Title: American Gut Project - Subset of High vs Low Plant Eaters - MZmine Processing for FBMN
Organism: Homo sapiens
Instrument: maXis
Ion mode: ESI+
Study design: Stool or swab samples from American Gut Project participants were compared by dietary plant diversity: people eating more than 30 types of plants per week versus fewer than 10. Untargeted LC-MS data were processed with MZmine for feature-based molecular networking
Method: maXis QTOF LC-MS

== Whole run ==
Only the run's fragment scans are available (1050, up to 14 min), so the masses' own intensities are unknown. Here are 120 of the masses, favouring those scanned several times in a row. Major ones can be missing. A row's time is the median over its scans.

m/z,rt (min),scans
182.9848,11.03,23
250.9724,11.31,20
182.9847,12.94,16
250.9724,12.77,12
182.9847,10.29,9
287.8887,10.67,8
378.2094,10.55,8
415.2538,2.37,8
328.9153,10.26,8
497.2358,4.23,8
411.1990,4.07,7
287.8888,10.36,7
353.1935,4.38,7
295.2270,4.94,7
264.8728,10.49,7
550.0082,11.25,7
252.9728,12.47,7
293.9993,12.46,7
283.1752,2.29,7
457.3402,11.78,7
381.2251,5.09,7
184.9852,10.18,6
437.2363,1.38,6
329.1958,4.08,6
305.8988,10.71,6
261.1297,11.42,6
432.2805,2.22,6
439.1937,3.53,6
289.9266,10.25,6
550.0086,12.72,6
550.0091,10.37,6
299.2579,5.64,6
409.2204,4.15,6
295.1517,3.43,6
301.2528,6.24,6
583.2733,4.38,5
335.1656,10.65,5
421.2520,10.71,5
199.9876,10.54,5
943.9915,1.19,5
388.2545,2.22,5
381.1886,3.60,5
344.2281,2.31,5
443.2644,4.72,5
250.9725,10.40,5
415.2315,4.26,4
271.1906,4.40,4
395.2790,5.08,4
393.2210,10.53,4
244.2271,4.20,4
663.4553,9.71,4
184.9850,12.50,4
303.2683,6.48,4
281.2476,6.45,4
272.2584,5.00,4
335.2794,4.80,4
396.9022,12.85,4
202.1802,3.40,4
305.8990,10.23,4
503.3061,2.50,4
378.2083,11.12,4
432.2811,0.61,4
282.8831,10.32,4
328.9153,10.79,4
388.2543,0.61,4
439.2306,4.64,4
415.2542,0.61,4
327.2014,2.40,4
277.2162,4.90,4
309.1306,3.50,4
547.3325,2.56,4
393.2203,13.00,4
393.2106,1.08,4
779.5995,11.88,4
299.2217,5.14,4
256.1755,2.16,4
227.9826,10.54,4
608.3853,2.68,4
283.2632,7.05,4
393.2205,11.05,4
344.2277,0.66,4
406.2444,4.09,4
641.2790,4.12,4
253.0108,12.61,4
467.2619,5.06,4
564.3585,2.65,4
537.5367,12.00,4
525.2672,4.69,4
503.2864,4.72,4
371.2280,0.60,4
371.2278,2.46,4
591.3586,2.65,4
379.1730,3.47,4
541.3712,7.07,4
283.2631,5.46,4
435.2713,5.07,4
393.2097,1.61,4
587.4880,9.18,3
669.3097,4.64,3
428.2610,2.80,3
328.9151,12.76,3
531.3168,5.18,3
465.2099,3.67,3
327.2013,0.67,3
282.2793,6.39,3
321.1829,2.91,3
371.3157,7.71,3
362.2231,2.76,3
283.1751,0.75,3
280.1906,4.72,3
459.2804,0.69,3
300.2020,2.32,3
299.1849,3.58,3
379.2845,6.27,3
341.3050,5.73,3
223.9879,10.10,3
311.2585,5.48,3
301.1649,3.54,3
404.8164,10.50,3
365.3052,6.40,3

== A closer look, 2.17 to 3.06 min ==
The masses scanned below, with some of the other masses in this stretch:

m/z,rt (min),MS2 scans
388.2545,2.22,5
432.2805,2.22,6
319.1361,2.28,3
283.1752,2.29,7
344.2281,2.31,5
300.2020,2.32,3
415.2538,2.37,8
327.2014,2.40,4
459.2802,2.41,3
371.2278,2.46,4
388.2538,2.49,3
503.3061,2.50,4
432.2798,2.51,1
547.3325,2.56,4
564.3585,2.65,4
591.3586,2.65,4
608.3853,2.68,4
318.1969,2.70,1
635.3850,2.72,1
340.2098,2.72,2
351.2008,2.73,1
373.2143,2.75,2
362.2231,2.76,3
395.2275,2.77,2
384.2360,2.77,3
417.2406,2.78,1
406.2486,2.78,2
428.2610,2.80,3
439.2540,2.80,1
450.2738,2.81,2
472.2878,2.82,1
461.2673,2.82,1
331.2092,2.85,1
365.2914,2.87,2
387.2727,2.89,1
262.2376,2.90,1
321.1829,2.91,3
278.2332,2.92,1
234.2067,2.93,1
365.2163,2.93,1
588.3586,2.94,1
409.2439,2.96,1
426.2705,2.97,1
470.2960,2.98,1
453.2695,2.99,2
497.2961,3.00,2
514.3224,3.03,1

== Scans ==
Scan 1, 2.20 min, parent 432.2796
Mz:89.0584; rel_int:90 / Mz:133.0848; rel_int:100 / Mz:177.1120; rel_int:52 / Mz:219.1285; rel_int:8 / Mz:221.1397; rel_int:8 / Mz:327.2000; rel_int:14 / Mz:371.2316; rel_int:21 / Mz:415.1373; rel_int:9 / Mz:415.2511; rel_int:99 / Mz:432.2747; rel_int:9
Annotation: Tentatively Nonaethylene glycol, OCCOCCOCCOCCOCCOCCOCCOCCOCCO (C18H38O10, [M+NH4]+). This ion alone may not settle the call.

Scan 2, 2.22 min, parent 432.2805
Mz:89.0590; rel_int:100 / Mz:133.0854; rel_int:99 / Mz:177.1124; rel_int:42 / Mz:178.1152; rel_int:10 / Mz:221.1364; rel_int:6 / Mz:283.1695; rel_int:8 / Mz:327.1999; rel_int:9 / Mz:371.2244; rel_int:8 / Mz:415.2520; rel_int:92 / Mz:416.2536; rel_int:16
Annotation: Likely Nonaethylene glycol, OCCOCCOCCOCCOCCOCCOCCOCCOCCO (C18H38O10, [M+NH4]+). Class: Organooxygen compounds.
Structure candidates for C18H38O10 [M+NH4]+, most likely first:
- Nonaethylene glycol, OCCOCCOCCOCCOCCOCCOCCOCCOCCO (84%)
- not listed (16%)

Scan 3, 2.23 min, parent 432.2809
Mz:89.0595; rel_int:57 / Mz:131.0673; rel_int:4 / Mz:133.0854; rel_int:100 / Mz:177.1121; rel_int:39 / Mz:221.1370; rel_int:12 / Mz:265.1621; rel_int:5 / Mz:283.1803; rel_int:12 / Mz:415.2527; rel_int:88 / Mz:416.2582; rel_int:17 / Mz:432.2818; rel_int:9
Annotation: Likely Nonaethylene glycol, OCCOCCOCCOCCOCCOCCOCCOCCOCCO (C18H38O10, [M+NH4]+). Class: Organooxygen compounds.
Structure candidates for C18H38O10 [M+NH4]+, most likely first:
- Nonaethylene glycol, OCCOCCOCCOCCOCCOCCOCCOCCOCCO (83%)
- not listed (17%)

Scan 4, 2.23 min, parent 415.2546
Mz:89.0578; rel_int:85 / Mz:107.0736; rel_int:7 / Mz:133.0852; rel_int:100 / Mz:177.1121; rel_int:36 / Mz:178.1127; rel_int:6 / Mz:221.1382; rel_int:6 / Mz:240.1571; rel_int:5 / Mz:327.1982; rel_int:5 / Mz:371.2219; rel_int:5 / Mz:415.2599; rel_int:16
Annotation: Likely Nonaethylene glycol, OCCOCCOCCOCCOCCOCCOCCOCCOCCO (C18H38O10, [M+H]+). Class: Organooxygen compounds. This scan alone may not settle the call.
Structure candidates for C18H38O10 [M+H]+, most likely first:
- Nonaethylene glycol, OCCOCCOCCOCCOCCOCCOCCOCCOCCO (87%)
- not listed (13%)

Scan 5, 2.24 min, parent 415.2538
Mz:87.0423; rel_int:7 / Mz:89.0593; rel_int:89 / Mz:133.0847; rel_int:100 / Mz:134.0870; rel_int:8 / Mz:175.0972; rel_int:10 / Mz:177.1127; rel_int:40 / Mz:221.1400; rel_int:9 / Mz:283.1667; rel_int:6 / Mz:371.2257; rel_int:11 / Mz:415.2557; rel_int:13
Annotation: Likely Nonaethylene glycol, OCCOCCOCCOCCOCCOCCOCCOCCOCCO (C18H38O10, [M+H]+). Class: Organooxygen compounds. This scan alone may not settle the call.
Structure candidates for C18H38O10 [M+H]+, most likely first:
- Nonaethylene glycol, OCCOCCOCCOCCOCCOCCOCCOCCOCCO (90%)
- not listed (10%)

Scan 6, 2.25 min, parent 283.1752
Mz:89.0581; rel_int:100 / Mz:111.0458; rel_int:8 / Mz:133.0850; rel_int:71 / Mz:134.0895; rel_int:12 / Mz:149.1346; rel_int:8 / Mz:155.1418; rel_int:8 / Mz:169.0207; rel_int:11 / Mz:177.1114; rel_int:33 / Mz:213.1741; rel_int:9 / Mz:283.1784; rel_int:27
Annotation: Ion formula C12H27O7+; adduct and structure open. This scan alone may not settle the call.

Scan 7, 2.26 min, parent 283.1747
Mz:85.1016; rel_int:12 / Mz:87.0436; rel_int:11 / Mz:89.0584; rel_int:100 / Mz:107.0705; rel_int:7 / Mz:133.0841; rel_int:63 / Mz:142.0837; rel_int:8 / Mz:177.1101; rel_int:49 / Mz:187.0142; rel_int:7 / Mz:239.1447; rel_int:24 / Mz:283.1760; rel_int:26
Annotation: Ion formula C12H27O7+; adduct and structure open. This scan alone may not settle the call.

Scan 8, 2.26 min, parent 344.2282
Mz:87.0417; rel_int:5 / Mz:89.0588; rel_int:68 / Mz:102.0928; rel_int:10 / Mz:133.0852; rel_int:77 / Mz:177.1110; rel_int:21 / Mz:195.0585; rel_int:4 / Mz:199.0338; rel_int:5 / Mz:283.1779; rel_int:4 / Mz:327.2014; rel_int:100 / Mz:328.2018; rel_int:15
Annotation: Tentatively heptaethylene glycol, OCCOCCOCCOCCOCCOCCOCCO (C14H30O8, [M+NH4]+). Class: Organooxygen compounds.
Structure candidates for C14H30O8 [M+NH4]+, most likely first:
- heptaethylene glycol, OCCOCCOCCOCCOCCOCCOCCO (52%)
- not listed (48%)

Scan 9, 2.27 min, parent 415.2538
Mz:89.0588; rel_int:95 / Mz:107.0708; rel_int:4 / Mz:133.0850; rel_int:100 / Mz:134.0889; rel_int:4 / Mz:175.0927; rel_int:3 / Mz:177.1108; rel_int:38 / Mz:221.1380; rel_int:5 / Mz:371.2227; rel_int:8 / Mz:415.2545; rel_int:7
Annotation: Tentatively Nonaethylene glycol, OCCOCCOCCOCCOCCOCCOCCOCCOCCO (C18H38O10, [M+H]+). Class: Organooxygen compounds.
Structure candidates for C18H38O10 [M+H]+, most likely first:
- Nonaethylene glycol, OCCOCCOCCOCCOCCOCCOCCOCCOCCO (55%)
- not listed (45%)

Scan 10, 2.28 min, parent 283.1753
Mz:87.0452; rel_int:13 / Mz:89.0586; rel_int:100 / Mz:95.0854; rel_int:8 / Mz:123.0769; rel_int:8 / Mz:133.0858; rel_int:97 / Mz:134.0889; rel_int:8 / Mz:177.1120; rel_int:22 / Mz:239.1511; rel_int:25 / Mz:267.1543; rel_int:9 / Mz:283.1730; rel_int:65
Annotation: Tentatively Hexaethylene glycol, OCCOCCOCCOCCOCCOCCO (C12H26O7, [M+H]+). This scan alone may not settle the call.
Structure candidates for C12H26O7 [M+H]+, most likely first:
- Hexaethylene glycol, OCCOCCOCCOCCOCCOCCO (53%)
- not listed (47%)

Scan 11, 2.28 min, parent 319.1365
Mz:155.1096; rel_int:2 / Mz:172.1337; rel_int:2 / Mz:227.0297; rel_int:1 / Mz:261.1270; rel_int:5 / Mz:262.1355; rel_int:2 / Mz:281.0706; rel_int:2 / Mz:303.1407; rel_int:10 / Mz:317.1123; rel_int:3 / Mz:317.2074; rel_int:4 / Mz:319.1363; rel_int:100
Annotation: Tentative composition C12H24NaO8+. This ion alone may not settle the call.

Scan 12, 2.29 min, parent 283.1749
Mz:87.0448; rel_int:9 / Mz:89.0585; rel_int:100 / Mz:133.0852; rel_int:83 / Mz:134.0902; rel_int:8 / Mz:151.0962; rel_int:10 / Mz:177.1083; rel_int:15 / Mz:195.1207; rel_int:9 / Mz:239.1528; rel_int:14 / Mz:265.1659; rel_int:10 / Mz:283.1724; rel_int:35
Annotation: Tentatively Hexaethylene glycol, OCCOCCOCCOCCOCCOCCO (C12H26O7, [M+H]+). This scan alone may not settle the call.
Structure candidates for C12H26O7 [M+H]+, most likely first:
- Hexaethylene glycol, OCCOCCOCCOCCOCCOCCO (54%)
- not listed (46%)

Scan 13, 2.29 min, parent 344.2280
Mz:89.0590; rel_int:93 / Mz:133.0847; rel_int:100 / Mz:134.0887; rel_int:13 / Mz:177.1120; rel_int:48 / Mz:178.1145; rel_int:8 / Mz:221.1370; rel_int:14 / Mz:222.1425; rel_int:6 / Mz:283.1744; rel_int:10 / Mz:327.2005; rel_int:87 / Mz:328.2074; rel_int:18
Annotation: Tentatively heptaethylene glycol, OCCOCCOCCOCCOCCOCCOCCO (C14H30O8, [M+NH4]+). Class: Organooxygen compounds.
Structure candidates for C14H30O8 [M+NH4]+, most likely first:
- heptaethylene glycol, OCCOCCOCCOCCOCCOCCOCCO (52%)
- not listed (48%)

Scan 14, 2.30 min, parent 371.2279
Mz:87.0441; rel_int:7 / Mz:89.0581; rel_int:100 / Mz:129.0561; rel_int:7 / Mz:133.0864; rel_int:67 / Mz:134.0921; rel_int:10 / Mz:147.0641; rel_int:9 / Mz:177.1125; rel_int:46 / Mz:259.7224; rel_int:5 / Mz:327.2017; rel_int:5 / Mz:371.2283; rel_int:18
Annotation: Ion formula C16H35O9+; adduct and structure open. This scan alone may not settle the call.

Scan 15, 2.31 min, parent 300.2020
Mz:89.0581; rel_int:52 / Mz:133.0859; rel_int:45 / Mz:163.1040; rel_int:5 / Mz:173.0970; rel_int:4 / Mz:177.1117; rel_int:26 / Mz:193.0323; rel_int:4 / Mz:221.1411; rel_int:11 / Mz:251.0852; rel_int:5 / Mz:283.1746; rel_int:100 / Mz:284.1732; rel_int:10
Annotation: Elutes with scan 10, and the two masses fit one molecule, C12H26O7, as [M+H]+ there and [M+NH4]+ here. Tentatively Hexaethylene glycol, OCCOCCOCCOCCOCCOCCO (C12H26O7, [M+NH4]+). This scan alone may not settle the call.
Structure candidates for C12H26O7 [M+NH4]+, most likely first:
- Hexaethylene glycol, OCCOCCOCCOCCOCCOCCO (54%)
- not listed (46%)

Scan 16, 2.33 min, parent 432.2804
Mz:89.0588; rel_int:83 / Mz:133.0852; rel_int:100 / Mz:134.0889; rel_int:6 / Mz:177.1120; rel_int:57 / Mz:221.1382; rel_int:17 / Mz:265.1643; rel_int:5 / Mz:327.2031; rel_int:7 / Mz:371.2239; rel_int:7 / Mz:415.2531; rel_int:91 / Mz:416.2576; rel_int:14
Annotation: Likely Nonaethylene glycol, OCCOCCOCCOCCOCCOCCOCCOCCOCCO (C18H38O10, [M+NH4]+).
Structure candidates for C18H38O10 [M+NH4]+, most likely first:
- Nonaethylene glycol, OCCOCCOCCOCCOCCOCCOCCOCCOCCO (86%)
- not listed (14%)

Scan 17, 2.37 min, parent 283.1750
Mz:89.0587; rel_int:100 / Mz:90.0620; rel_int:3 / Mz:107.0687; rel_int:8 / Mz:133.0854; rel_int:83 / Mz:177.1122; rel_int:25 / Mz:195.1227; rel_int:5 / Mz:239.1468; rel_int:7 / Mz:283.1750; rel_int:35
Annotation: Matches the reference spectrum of Hexaethylene glycol. Formula C12H26O7, ion [M+H]+, structure OCCOCCOCCOCCOCCOCCO. Compound class: Organooxygen compounds.

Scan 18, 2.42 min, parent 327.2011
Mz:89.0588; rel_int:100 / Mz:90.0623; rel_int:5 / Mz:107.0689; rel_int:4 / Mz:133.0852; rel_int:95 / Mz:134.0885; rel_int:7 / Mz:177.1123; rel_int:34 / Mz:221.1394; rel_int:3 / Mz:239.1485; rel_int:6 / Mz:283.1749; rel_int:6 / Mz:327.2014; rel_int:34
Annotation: Ion formula C14H31O8+; adduct and structure open. Class: Organooxygen compounds. Possibly formed in the source.

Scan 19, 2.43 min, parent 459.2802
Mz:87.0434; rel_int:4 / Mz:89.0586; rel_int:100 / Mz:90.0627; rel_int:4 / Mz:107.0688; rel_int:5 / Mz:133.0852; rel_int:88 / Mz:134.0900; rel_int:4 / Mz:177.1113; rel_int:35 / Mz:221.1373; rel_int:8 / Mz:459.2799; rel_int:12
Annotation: Likely decaethylene glycol, OCCOCCOCCOCCOCCOCCOCCOCCOCCOCCO (C20H42O11, [M+H]+). Class: Organooxygen compounds.
Structure candidates for C20H42O11 [M+H]+, most likely first:
- decaethylene glycol, OCCOCCOCCOCCOCCOCCOCCOCCOCCOCCO (90%)
- not listed (10%)

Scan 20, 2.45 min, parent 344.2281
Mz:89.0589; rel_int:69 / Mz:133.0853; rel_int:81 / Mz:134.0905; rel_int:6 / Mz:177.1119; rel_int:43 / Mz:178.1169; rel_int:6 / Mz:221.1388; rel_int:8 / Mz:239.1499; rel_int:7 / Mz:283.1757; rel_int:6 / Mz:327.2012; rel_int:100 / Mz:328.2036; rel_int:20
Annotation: Tentatively heptaethylene glycol, OCCOCCOCCOCCOCCOCCOCCO (C14H30O8, [M+NH4]+). Class: Organooxygen compounds.
Structure candidates for C14H30O8 [M+NH4]+, most likely first:
- heptaethylene glycol, OCCOCCOCCOCCOCCOCCOCCO (54%)
- not listed (46%)

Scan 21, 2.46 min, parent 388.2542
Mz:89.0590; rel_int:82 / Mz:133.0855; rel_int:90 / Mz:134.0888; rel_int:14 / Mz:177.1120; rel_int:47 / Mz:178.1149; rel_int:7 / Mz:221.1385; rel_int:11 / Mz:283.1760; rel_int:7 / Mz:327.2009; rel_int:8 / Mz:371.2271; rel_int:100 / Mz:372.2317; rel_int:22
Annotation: Likely Octaethylene glycol, OCCOCCOCCOCCOCCOCCOCCOCCO (C16H34O9, [M+NH4]+). Class: Organooxygen compounds.
Structure candidates for C16H34O9 [M+NH4]+, most likely first:
- Octaethylene glycol, OCCOCCOCCOCCOCCOCCOCCOCCO (90%)
- not listed (10%)

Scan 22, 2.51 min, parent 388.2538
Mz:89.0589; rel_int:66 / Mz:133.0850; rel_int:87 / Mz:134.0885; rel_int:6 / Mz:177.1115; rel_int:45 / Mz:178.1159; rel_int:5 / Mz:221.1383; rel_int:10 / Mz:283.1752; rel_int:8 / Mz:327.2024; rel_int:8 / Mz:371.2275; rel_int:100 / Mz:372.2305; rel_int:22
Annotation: Ion formula C16H38NO9+; adduct and structure open.

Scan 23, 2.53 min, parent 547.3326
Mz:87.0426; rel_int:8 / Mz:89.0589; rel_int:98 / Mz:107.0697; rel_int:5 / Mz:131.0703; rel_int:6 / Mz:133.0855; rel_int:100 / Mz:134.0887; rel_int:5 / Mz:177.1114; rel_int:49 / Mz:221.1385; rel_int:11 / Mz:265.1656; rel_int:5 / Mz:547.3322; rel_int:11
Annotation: Likely dodecaethylene glycol, OCCOCCOCCOCCOCCOCCOCCOCCOCCOCCOCCOCCO (C24H50O13, [M+H]+). Class: Organooxygen compounds.
Structure candidates for C24H50O13 [M+H]+, most likely first:
- dodecaethylene glycol, OCCOCCOCCOCCOCCOCCOCCOCCOCCOCCOCCOCCO (71%)
- not listed (29%)

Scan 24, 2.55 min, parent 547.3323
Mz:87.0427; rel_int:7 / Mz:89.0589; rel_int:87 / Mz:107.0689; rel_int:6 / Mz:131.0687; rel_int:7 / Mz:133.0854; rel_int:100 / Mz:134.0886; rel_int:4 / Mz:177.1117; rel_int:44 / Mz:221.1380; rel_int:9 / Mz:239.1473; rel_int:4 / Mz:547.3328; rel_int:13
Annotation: Likely dodecaethylene glycol, OCCOCCOCCOCCOCCOCCOCCOCCOCCOCCOCCOCCO (C24H50O13, [M+H]+).
Structure candidates for C24H50O13 [M+H]+, most likely first:
- dodecaethylene glycol, OCCOCCOCCOCCOCCOCCOCCOCCOCCOCCOCCOCCO (70%)
- not listed (30%)

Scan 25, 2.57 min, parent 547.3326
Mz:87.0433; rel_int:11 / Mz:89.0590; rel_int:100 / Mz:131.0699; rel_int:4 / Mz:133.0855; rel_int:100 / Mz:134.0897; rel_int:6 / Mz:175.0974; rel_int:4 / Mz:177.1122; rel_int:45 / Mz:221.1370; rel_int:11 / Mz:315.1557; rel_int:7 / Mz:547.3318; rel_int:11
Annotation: Likely dodecaethylene glycol, OCCOCCOCCOCCOCCOCCOCCOCCOCCOCCOCCOCCO (C24H50O13, [M+H]+).
Structure candidates for C24H50O13 [M+H]+, most likely first:
- dodecaethylene glycol, OCCOCCOCCOCCOCCOCCOCCOCCOCCOCCOCCOCCO (71%)
- not listed (29%)

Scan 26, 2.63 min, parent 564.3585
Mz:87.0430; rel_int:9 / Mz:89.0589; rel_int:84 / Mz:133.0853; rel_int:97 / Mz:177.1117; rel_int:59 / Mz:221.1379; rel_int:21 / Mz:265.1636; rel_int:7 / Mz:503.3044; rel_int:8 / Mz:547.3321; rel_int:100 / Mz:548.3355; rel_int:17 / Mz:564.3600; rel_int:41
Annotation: dodecaethylene glycol, OCCOCCOCCOCCOCCOCCOCCOCCOCCOCCOCCOCCO; C24H50O13, [M+NH4]+. No standard was run. Class: Organooxygen compounds.
Structure candidates for C24H50O13 [M+NH4]+, most likely first:
- dodecaethylene glycol, OCCOCCOCCOCCOCCOCCOCCOCCOCCOCCOCCOCCO (97%)
- not listed (3%)

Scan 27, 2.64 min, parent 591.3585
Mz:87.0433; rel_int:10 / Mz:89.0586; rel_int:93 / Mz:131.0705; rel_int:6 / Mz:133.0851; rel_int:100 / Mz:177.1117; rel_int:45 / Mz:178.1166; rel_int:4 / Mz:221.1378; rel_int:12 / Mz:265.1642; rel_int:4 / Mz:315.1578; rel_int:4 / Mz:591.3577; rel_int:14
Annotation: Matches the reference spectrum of HO-PEG13-OH. Formula C26H54O14, ion [M+H]+, structure OCCOCCOCCOCCOCCOCCOCCOCCOCCOCCOCCOCCOCCO.

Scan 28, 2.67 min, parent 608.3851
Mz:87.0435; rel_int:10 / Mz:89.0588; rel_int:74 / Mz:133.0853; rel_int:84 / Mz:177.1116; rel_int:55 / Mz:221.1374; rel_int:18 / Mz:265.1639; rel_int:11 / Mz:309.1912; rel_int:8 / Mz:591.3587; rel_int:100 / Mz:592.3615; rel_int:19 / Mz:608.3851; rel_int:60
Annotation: Comes out with scan 27, and the two masses fit one molecule, C26H54O14, as [M+H]+ there and [M+NH4]+ here. That would make the ion C26H58NO14+.

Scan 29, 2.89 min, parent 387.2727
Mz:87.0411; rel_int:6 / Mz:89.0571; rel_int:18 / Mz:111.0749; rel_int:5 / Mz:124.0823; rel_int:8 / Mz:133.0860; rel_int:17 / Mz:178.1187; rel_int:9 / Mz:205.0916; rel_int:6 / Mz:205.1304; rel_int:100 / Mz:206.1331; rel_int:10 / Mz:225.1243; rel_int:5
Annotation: Ion formula C20H36N4NaO2+; adduct and structure open. This scan alone may not settle the call.

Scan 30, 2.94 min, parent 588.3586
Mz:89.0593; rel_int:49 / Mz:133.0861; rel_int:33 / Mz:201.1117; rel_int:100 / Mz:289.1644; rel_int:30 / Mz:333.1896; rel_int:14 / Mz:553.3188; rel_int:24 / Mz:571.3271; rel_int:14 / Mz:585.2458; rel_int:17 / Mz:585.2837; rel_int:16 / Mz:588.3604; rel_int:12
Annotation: C26H54NO13+; most likely C26H50O13 as [M+NH4]+. No structure assigned.
Structure candidates for C26H50O13 [M+NH4]+, most likely first:
- O=C(CCCCCCC(=O)OCCOCCOCCOCCOCCO)OCCOCCOCCOCCO (in silico) (19%)
- not listed (81%)

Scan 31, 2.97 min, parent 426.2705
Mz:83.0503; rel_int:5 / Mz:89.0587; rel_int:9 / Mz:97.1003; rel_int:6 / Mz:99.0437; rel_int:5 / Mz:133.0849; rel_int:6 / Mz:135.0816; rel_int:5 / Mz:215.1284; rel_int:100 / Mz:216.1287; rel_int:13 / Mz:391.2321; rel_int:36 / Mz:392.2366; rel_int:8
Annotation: Losses from the precursor: H2O + NH3 to 391.2321. By mass alone: 133.0849 C6H13O3+, 97.1003 C7H13+.

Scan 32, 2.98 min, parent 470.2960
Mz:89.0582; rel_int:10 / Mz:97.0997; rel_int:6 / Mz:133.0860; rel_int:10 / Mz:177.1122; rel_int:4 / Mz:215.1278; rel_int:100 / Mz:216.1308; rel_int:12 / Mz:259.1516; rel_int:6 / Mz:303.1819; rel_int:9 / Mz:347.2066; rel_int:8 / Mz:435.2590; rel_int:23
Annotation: C21H44NO10+; most likely C21H40O10 as [M+NH4]+. No structure assigned.
Structure candidates for C21H40O10 [M+NH4]+, most likely first:
- O=C(O)CCCCCCCC(=O)OCCOCCOCCOCCOCCOCCO (in silico) (17%)
- not listed (83%)

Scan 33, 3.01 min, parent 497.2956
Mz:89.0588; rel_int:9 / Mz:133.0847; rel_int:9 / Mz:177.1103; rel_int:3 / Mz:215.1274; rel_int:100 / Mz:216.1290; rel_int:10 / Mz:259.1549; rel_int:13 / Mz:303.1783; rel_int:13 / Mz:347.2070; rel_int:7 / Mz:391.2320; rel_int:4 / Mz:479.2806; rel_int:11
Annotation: C23H45O11+; most likely C23H44O11 as [M+H]+. No structure assigned.
Structure candidates for C23H44O11 [M+H]+, most likely first:
- O=C(CCCCCCCC(=O)OCCOCCOCCOCCO)OCCOCCOCCO (in silico) (8%)
- O=C(O)CCCCCCCC(=O)OCCOCCOCCOCCOCCOCCOCCO (in silico) (5%)
- not listed (87%)

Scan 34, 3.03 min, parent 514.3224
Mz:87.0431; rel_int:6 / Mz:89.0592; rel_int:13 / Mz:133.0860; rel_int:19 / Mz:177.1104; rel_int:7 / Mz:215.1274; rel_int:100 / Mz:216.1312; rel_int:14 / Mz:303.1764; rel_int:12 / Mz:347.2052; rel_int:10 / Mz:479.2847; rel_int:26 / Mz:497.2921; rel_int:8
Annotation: Comes out with scan 33, and together they fit one molecule, C23H44O11, as [M+H]+ there and [M+NH4]+ here. That would make the ion C23H48NO11+.

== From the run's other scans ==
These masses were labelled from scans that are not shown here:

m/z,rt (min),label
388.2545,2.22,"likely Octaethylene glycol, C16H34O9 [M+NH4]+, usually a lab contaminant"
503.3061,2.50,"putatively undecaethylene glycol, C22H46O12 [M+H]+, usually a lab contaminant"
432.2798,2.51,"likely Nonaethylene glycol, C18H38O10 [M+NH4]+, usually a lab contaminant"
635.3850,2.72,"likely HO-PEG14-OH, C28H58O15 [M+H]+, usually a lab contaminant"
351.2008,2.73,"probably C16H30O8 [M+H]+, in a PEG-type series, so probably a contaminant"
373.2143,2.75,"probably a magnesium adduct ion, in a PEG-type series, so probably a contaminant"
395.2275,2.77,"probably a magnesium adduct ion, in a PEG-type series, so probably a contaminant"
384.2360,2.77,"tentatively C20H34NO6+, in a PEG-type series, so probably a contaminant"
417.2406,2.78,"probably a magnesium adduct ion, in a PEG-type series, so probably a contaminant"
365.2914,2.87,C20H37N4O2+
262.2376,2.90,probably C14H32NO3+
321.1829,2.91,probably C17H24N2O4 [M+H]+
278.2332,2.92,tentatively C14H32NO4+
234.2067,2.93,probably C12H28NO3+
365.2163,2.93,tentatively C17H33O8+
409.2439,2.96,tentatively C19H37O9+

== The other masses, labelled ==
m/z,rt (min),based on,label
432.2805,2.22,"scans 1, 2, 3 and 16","likely Nonaethylene glycol, C18H38O10 [M+NH4]+, usually a lab contaminant"
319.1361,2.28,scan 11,tentatively C12H24NaO8+
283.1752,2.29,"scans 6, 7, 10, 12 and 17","putatively Hexaethylene glycol, C12H26O7 [M+H]+, usually a lab contaminant"
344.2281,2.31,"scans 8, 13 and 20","tentatively heptaethylene glycol, C14H30O8 [M+NH4]+, usually a lab contaminant"
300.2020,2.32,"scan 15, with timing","probably [M+NH4]+ of the molecule that gives 283.1752 (putatively Hexaethylene glycol), usually a lab contaminant"
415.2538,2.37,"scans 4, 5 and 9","likely Nonaethylene glycol, C18H38O10 [M+H]+, usually a lab contaminant"
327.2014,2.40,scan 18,"C14H31O8+, in a PEG-type series, so probably a contaminant"
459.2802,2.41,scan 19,"likely decaethylene glycol, C20H42O11 [M+H]+, usually a lab contaminant"
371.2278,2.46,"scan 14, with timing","probably [M+H]+ of the molecule that gives 388.2538 (likely Octaethylene glycol), usually a lab contaminant"
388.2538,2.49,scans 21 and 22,"likely Octaethylene glycol, C16H34O9 [M+NH4]+, usually a lab contaminant"
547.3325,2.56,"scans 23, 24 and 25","likely dodecaethylene glycol, C24H50O13 [M+H]+, usually a lab contaminant"
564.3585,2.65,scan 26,"dodecaethylene glycol, C24H50O13 [M+NH4]+, usually a lab contaminant"
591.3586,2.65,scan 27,"putatively HO-PEG13-OH, C26H54O14 [M+H]+, usually a lab contaminant"
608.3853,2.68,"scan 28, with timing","probably [M+NH4]+ of the molecule that gives 591.3586 (putatively HO-PEG13-OH), usually a lab contaminant"
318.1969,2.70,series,"probably an ethoxylated polymer, one of a series 44.026 Da apart in neutral mass"
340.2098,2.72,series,"probably an ethoxylated polymer, one of a series 44.026 Da apart in neutral mass"
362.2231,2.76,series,"probably an ethoxylated polymer, one of a series 44.026 Da apart in neutral mass"
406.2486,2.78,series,"probably an ethoxylated polymer, one of a series 44.026 Da apart in neutral mass"
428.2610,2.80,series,"probably an ethoxylated polymer, one of a series 44.026 Da apart in neutral mass"
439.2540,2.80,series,"probably an ethoxylated polymer, one of a series 44.026 Da apart in neutral mass"
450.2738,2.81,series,"probably an ethoxylated polymer, one of a series 44.026 Da apart in neutral mass"
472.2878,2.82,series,"probably an ethoxylated polymer, one of a series 44.026 Da apart in neutral mass"
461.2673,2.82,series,"probably an ethoxylated polymer, one of a series 44.026 Da apart in neutral mass"
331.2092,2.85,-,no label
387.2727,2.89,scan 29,probably C20H36N4NaO2+
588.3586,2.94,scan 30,probably C26H50O13 [M+NH4]+
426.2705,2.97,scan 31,no label
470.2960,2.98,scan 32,probably C21H40O10 [M+NH4]+
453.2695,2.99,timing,probably [M+H]+ of the molecule that gives 470.2960 (C21H40O10)
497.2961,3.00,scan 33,probably C23H44O11 [M+H]+
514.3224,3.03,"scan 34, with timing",probably [M+NH4]+ of the molecule that gives 497.2961 (C23H44O11)

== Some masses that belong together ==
- At 2.29 min, 2 masses probably come from one molecule, putatively Hexaethylene glycol (C12H26O7), usually a lab contaminant: 283.1752 [M+H]+ and 300.2020 [M+NH4]+.
- At 2.49 min, 2 masses probably come from one molecule, likely Octaethylene glycol (C16H34O9), usually a lab contaminant: 388.2538 [M+NH4]+ and 371.2278 [M+H]+.
- At 2.65 min, 2 masses probably come from one molecule, putatively HO-PEG13-OH (C26H54O14), usually a lab contaminant: 591.3586 [M+H]+ and 608.3853 [M+NH4]+.
- At 2.98 min, 2 masses probably come from one molecule, C21H40O10: 470.2960 [M+NH4]+ and 453.2695 [M+H]+.
- At 3.00 min, 2 masses probably come from one molecule, C23H44O11: 497.2961 [M+H]+ and 514.3224 [M+NH4]+.